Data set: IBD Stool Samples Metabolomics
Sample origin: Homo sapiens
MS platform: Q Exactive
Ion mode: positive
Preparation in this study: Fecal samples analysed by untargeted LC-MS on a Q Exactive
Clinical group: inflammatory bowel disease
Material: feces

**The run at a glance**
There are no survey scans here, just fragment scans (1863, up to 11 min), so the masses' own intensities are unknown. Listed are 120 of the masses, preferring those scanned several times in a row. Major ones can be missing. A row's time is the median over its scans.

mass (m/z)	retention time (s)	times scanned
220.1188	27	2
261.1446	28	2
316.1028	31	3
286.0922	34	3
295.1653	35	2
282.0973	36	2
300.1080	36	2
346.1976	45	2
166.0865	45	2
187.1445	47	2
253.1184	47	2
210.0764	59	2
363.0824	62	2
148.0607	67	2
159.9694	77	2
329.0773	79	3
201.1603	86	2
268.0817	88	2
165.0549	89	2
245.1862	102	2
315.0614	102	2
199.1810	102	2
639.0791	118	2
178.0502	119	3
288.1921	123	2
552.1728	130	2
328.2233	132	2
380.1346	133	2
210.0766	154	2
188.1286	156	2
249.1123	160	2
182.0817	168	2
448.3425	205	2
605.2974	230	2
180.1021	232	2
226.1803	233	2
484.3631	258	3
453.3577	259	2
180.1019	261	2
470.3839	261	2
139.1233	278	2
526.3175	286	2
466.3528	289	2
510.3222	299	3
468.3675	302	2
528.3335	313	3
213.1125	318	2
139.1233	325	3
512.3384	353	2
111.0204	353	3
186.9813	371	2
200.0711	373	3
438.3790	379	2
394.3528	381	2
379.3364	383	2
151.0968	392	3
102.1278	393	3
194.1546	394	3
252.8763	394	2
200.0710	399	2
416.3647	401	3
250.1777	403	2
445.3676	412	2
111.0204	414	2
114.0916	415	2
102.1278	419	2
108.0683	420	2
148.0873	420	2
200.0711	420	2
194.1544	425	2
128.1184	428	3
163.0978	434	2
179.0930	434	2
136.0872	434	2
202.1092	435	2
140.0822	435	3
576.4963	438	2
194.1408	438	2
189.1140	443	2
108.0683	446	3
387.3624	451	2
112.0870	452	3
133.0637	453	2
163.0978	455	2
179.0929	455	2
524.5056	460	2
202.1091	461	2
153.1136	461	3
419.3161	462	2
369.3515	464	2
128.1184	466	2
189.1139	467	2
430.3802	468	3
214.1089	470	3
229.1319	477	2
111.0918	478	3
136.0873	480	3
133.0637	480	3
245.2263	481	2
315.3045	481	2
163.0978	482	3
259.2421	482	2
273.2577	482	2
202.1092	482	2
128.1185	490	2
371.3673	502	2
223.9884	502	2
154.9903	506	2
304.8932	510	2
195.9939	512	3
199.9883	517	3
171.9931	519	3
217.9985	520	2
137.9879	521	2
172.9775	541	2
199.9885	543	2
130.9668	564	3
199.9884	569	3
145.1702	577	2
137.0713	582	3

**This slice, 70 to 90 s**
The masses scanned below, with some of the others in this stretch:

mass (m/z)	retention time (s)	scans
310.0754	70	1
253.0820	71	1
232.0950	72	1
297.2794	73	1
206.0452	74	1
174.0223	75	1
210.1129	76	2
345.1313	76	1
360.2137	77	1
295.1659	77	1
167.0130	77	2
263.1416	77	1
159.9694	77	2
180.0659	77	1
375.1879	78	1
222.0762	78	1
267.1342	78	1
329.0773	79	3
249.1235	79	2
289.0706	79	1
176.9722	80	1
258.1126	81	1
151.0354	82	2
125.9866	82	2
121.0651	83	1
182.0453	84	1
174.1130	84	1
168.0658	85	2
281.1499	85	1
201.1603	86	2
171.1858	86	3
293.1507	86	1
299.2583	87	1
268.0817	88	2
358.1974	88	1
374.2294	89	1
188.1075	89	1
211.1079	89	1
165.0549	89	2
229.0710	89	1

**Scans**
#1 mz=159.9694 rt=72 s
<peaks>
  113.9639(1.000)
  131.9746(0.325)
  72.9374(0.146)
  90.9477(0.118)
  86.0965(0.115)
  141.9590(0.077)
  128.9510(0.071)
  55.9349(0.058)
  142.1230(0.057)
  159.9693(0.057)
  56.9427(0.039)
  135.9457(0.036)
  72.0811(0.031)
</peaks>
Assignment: Reads as inorganic or metal-containing ion.

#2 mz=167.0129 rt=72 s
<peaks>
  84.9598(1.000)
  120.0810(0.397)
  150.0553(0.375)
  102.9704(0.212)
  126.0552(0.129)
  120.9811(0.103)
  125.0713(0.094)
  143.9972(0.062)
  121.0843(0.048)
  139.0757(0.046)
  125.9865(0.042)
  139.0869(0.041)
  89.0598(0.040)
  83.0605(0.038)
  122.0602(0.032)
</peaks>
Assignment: Reads as calcium adduct ion (CaC5H7N2O2+).

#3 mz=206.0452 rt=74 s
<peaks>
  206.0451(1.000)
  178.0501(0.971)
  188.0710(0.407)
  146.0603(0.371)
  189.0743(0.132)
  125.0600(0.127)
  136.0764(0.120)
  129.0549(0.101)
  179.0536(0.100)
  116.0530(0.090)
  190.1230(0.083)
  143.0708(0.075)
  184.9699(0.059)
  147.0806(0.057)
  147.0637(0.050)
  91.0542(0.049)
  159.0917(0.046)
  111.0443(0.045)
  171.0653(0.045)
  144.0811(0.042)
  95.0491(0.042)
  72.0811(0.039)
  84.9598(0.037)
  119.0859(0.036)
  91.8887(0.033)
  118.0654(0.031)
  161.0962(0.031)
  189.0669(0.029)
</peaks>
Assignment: Likely xanthurenic acid, O=C(O)c1cc(O)c2cccc(O)c2n1 (C10H7NO4, [M+H]+). Class: Quinolines and derivatives.
Peak assignments:
  m/z 206.0451 C10H8NO4+ precursor
  m/z 178.0501 C9H8NO3+
  m/z 91.0542 C7H7+
Structure candidates for C10H7NO4 [M+H]+, most likely first:
  xanthurenic acid, O=C(O)c1cc(O)c2cccc(O)c2n1 (72%)
  none of these (28%)

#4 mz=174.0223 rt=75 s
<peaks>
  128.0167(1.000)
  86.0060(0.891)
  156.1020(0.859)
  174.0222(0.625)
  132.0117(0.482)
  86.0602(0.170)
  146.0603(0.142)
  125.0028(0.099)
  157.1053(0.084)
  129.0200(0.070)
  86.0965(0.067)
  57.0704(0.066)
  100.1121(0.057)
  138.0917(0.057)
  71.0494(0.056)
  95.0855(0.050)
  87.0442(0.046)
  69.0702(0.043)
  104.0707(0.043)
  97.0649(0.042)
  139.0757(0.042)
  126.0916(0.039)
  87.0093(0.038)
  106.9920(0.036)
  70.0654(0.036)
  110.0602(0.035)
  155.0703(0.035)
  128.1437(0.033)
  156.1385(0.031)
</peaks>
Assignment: The ion is C6H8NO3S+.
Peak assignments:
  m/z 174.0222 C6H8NO3S+ precursor
  m/z 132.0117 C4H6NO2S+
  m/z 128.0167 C5H6NOS+
  m/z 87.0442 C4H7O2+
  m/z 86.0602 C4H8NO+
  m/z 86.0060 C3H4NS+
  m/z 71.0494 C4H7O+
Structure candidates for C6H7NO3S [M+H]+, most likely first:
  CC(=O)C1=NC(C(=O)O)CS1 (in silico) (16%)
  7-oxo-4-thia-1-azabicyclo[3.2.0]heptane-2-carboxylic acid, O=C(O)C1CSC2CC(=O)N21 (11%)
  7-oxo-4-thia-1-azabicyclo[3.2.0]heptane-3-carboxylic acid, O=C(O)C1CN2C(=O)CC2S1 (4%)
  none of these (69%)

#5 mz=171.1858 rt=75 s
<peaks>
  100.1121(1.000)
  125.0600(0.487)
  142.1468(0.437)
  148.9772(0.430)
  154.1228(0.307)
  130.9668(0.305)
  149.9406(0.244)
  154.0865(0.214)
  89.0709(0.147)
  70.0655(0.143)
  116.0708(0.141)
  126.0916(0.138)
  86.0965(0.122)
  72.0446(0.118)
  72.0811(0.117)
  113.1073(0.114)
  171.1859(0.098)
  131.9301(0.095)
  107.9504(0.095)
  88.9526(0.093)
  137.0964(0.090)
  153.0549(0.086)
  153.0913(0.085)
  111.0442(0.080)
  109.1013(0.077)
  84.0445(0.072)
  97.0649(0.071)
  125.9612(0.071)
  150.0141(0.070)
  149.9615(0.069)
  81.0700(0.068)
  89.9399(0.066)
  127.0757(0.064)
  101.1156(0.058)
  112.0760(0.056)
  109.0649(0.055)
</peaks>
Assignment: Ion C10H23N2+, likely [M+H]+ of C10H22N2; structure open. Some main peaks are unassigned, so the spectrum may be mixed.

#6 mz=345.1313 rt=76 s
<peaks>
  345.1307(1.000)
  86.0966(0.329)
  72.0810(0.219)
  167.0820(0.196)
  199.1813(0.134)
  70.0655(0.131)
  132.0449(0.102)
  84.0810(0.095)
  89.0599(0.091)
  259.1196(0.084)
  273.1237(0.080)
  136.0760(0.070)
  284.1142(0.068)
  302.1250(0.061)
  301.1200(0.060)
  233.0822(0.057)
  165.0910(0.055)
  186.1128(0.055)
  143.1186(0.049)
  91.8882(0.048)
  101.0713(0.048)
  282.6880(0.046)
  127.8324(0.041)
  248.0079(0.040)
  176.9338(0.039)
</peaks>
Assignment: Losses from the precursor: HNCO to 302.1250. Small ions: 167.0820 C8H11N2O2+, 143.1186 C7H15N2O+, 136.0760 C8H10NO+, 101.0713 C4H9N2O+, 89.0599 C4H9O2+, 86.0966 C5H12N+, 84.0810 C5H10N+, 72.0810 C4H10N+, 70.0655 C4H8N+. Often a marker: 136.0760 (tyrosine immonium), 89.0599 (polyethylene glycol unit), 86.0966 (leucine or isoleucine immonium); isomers are possible. Tentative formulas, best first: C15H17N6O4+ 0.10. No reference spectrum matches.

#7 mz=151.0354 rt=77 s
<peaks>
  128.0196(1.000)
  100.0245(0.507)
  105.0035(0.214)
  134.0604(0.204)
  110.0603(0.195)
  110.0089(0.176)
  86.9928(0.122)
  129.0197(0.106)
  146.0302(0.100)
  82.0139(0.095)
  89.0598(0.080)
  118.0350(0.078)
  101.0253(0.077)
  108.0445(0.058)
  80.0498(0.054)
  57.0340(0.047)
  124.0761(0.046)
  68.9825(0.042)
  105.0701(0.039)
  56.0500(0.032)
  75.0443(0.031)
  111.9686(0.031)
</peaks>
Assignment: Reads as magnesium adduct ion (MgC5H7N2O2+).

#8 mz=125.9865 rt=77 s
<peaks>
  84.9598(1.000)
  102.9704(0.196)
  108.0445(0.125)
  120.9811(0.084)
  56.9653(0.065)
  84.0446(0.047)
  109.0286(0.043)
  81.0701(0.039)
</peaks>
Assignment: Reads as calcium adduct ion (CaC3H4NO2+).

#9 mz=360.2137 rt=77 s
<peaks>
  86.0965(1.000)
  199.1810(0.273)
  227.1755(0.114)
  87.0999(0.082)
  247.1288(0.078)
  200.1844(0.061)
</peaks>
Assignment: Ion C16H30N3O6+, likely [M+H]+ of C16H29N3O6; structure open.
Peak assignments:
  m/z 247.1288 C10H19N2O5+
  m/z 227.1755 C12H23N2O2+
  m/z 199.1810 C11H23N2O+
  m/z 86.0965 C5H12N+
Structure candidates for C16H29N3O6 [M+H]+, most likely first:
  Ile-Ile-Asp, CCC(C)C(N)C(=O)NC(C(=O)NC(CC(=O)O)C(=O)O)C(C)CC (11%)
  Ile-Leu-Asp, CCC(C)C(N)C(=O)NC(CC(C)C)C(=O)NC(CC(=O)O)C(=O)O (9%)
  Leu-Ile-Asp, CCC(C)C(NC(=O)C(N)CC(C)C)C(=O)NC(CC(=O)O)C(=O)O (8%)
  Leu-Leu-Asp, CC(C)CC(N)C(=O)NC(CC(C)C)C(=O)NC(CC(=O)O)C(=O)O (6%)
  none of these (66%)

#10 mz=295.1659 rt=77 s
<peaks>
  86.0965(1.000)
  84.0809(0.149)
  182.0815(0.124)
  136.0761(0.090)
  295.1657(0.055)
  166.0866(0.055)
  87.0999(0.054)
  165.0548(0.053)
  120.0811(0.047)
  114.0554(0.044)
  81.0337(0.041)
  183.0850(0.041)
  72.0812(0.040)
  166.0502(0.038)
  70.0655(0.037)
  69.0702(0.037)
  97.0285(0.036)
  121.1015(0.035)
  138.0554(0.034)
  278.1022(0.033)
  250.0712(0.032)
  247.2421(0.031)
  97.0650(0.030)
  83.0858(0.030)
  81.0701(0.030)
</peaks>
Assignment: H-Leu-Tyr-OH, CC(C)CC(N)C(=O)NC(Cc1ccc(O)cc1)C(=O)O or a close isomer (C15H22N2O4, [M+H]+). Class: Carboxylic acids and derivatives.
Peak assignments:
  m/z 295.1657 C15H23N2O4+ precursor
  m/z 182.0815 C9H12NO3+
  m/z 166.0866 C9H12NO2+
  m/z 165.0548 C9H9O3+
  m/z 136.0761 C8H10NO+
  m/z 120.0811 C8H10N+
  m/z 114.0554 C5H8NO2+
  m/z 86.0965 C5H12N+
  m/z 84.0809 C5H10N+
  m/z 81.0337 C5H5O+
Structure candidates for C15H22N2O4 [M+H]+, most likely first:
  H-Leu-Tyr-OH, CC(C)CC(N)C(=O)NC(Cc1ccc(O)cc1)C(=O)O (22%)
  Ile-Tyr, CCC(C)C(N)C(=O)NC(Cc1ccc(O)cc1)C(=O)O (7%)
  none of these (71%)

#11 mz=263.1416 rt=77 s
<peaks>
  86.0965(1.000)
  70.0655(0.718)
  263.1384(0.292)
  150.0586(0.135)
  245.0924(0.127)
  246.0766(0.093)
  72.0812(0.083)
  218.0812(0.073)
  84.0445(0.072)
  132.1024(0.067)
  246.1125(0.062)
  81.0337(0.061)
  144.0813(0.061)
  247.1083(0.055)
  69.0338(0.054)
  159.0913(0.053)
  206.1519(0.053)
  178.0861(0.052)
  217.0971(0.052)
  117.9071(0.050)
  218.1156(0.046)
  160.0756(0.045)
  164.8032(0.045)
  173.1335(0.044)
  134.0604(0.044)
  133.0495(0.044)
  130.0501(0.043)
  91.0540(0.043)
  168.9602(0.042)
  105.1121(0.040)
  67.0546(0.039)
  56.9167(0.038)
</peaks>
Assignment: Best ion formula, uncertain: C11H23N2O3S+. A better scan would help confirm this.
Peak assignments:
  m/z 159.0913 C10H11N2+
  m/z 150.0586 C5H12NO2S+
  m/z 144.0813 C10H10N+
  m/z 134.0604 C8H8NO+
  m/z 132.1024 C6H14NO2+
  m/z 130.0501 C5H8NO3+
  m/z 91.0540 C7H7+
  m/z 86.0965 C5H12N+
  m/z 84.0445 C4H6NO+
  m/z 81.0337 C5H5O+
  m/z 72.0812 C4H10N+
  m/z 70.0655 C4H8N+
  m/z 69.0338 C4H5O+

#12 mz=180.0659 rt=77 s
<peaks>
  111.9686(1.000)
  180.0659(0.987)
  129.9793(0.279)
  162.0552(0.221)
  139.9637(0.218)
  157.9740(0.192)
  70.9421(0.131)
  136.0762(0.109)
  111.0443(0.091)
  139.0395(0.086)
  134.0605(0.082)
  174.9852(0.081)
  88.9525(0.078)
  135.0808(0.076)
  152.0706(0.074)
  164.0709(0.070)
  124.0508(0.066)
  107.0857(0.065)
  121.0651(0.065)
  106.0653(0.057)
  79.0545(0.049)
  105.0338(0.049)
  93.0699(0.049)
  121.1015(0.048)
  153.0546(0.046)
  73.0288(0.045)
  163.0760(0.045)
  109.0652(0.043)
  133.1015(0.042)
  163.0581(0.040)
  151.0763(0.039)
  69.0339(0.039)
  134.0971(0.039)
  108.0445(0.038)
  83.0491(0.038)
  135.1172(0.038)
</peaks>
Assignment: Best ion formula, uncertain: C9H10NO3+. May be an in-source fragment. Some main peaks are unassigned, so the spectrum may be mixed.

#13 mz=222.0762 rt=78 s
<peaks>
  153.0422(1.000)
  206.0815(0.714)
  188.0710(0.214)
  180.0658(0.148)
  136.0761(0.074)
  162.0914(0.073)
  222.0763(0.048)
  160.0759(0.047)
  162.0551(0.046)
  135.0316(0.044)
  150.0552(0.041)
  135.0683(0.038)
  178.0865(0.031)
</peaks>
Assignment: Best ion formula, uncertain: C11H12NO4+.
Peak assignments:
  m/z 222.0763 C11H12NO4+ precursor
  m/z 180.0658 C9H10NO3+
  m/z 162.0551 C9H8NO2+
  m/z 160.0759 C10H10NO+
  m/z 153.0422 C7H7NO3+•
  m/z 150.0552 C8H8NO2+
  m/z 136.0761 C8H10NO+

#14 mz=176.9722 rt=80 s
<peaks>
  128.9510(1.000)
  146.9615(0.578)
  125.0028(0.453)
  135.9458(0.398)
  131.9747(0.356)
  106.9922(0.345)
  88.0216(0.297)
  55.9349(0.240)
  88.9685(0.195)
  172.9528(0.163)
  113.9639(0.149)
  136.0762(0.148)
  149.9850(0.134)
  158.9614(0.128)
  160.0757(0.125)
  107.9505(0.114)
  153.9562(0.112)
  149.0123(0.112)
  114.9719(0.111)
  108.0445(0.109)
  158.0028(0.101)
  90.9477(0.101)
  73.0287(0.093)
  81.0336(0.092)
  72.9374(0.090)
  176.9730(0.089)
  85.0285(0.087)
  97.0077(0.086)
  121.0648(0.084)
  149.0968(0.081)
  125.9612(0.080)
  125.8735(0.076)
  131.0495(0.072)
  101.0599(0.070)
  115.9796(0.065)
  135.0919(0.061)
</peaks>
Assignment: Reads as inorganic or metal-containing ion.

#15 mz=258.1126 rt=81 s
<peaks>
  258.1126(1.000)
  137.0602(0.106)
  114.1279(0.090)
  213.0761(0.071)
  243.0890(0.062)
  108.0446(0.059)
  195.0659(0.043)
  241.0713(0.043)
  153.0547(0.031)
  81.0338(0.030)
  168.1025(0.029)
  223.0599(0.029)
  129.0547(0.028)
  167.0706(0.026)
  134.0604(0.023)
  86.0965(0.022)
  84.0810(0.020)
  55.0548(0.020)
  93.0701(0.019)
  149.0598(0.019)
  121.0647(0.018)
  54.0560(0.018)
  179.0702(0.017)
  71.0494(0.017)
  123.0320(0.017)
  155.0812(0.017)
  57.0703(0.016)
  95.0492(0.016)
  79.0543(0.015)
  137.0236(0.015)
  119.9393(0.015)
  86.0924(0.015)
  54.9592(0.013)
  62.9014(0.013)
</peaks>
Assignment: Ion C15H16NO3+, likely [M+H]+ of C15H15NO3; structure open.
Peak assignments:
  m/z 258.1126 C15H16NO3+ precursor
  m/z 243.0890 C14H13NO3+•
  m/z 179.0702 C10H11O3+
  m/z 167.0706 C9H11O3+
  m/z 153.0547 C8H9O3+
  m/z 149.0598 C9H9O2+
  m/z 137.0602 C8H9O2+
  m/z 137.0236 C7H5O3+
  m/z 134.0604 C8H8NO+
  m/z 129.0547 C6H9O3+
  m/z 123.0320 C6H5NO2+•
  m/z 121.0647 C8H9O+
  m/z 108.0446 C6H6NO+
  m/z 95.0492 C6H7O+
  m/z 93.0701 C7H9+
  m/z 84.0810 C5H10N+
  m/z 81.0338 C5H5O+
  m/z 79.0543 C6H7+
  m/z 71.0494 C4H7O+
  m/z 57.0703 C4H9+
  m/z 55.0548 C4H7+

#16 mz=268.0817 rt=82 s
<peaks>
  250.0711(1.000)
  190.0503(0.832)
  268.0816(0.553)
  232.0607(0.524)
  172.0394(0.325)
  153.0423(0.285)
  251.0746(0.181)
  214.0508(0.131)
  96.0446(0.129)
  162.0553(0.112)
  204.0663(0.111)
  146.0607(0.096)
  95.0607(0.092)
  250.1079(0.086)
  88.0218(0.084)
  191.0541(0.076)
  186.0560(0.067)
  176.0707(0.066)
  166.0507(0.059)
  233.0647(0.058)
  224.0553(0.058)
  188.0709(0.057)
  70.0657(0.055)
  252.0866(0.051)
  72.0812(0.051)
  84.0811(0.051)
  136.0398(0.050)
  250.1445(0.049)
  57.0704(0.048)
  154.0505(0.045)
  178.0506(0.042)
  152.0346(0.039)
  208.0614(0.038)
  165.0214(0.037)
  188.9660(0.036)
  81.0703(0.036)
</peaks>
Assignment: Ion C12H14NO6+, likely [M+H]+ of C12H13NO6; structure open.
Peak assignments:
  m/z 268.0816 C12H14NO6+ precursor
  m/z 250.0711 C12H12NO5+
  m/z 232.0607 C12H10NO4+
  m/z 224.0553 C10H10NO5+
  m/z 214.0508 C12H8NO3+
  m/z 204.0663 C11H10NO3+
  m/z 190.0503 C10H8NO3+
  m/z 188.0709 C11H10NO2+
  m/z 186.0560 C11H8NO2+
  m/z 178.0506 C9H8NO3+
  m/z 176.0707 C10H10NO2+
  m/z 172.0394 C10H6NO2+
  m/z 166.0507 C8H8NO3+
  m/z 162.0553 C9H8NO2+
  m/z 154.0505 C7H8NO3+
  m/z 153.0423 C7H7NO3+•
  m/z 146.0607 C9H8NO+
  m/z 136.0398 C7H6NO2+
  m/z 96.0446 C5H6NO+
  m/z 84.0811 C5H10N+
  m/z 72.0812 C4H10N+
  m/z 70.0657 C4H8N+
  m/z 57.0704 C4H9+

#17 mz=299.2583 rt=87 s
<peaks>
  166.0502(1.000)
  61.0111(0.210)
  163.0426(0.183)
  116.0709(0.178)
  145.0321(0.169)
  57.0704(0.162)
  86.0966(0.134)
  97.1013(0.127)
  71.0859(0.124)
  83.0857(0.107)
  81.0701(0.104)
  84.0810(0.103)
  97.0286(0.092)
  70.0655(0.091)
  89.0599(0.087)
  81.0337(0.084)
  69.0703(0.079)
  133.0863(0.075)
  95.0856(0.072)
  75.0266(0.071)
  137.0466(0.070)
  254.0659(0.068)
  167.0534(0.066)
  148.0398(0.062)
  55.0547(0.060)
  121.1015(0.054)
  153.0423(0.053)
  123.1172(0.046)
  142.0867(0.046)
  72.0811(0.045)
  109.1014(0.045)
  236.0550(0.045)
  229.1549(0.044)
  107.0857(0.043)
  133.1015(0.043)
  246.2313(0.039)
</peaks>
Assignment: Small ions: 133.0863 C6H13O3+, 97.1013 C7H13+, 97.0286 C5H5O2+, 95.0856 C7H11+, 89.0599 C4H9O2+, 86.0966 C5H12N+, 84.0810 C5H10N+, 83.0857 C6H11+, 81.0701 C6H9+, 81.0337 C5H5O+, 71.0859 C5H11+, 70.0655 C4H8N+, 69.0703 C5H9+, 57.0704 C4H9+, 55.0547 C4H7+. Formula: undetermined. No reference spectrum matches.

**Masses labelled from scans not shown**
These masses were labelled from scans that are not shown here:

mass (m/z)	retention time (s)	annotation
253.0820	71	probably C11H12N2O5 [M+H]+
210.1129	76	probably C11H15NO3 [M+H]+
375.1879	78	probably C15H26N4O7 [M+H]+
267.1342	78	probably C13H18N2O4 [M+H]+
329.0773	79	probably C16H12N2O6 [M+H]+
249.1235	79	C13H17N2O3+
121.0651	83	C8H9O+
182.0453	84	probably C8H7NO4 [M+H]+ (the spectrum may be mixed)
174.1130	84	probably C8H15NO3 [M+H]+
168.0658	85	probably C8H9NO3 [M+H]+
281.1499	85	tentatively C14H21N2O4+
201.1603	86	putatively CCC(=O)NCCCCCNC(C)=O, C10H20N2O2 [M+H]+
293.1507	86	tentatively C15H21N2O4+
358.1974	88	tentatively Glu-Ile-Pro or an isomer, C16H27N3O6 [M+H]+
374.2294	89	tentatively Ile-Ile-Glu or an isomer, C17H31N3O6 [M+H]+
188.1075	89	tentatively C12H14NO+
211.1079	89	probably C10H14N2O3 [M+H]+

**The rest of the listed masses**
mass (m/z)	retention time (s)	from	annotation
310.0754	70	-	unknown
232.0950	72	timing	probably [M+Na]+ of the molecule that gives 210.1129 (C11H15NO3)
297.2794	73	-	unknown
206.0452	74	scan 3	likely xanthurenic acid, C10H7NO4 [M+H]+
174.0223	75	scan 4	C6H8NO3S+
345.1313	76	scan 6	unknown
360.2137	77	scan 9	probably C16H29N3O6 [M+H]+
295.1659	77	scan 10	H-Leu-Tyr-OH or an isomer, C15H22N2O4 [M+H]+
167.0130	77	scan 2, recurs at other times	probably a calcium adduct ion (perhaps background, or a peak's tail)
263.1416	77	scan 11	tentatively C11H23N2O3S+
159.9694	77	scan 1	probably an inorganic or metal-containing ion
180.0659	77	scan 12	tentatively C9H10NO3+ (the spectrum may be mixed)
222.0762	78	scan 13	tentatively C11H12NO4+
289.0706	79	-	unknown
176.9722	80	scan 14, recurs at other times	probably an inorganic or metal-containing ion (perhaps background, or a peak's tail)
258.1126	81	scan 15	probably C15H15NO3 [M+H]+
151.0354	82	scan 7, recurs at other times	probably a magnesium adduct ion (perhaps background, or a peak's tail)
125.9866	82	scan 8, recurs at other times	probably a calcium adduct ion (perhaps background, or a peak's tail)
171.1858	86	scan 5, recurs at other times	probably C10H22N2 [M+H]+ (the spectrum may be mixed) (perhaps background, or a peak's tail)
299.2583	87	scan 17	unknown
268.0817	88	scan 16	probably C12H13NO6 [M+H]+
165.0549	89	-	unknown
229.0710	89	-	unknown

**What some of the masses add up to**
- At 76 s, 2 masses probably come from one molecule, C11H15NO3: 210.1129 [M+H]+ and 232.0950 [M+Na]+.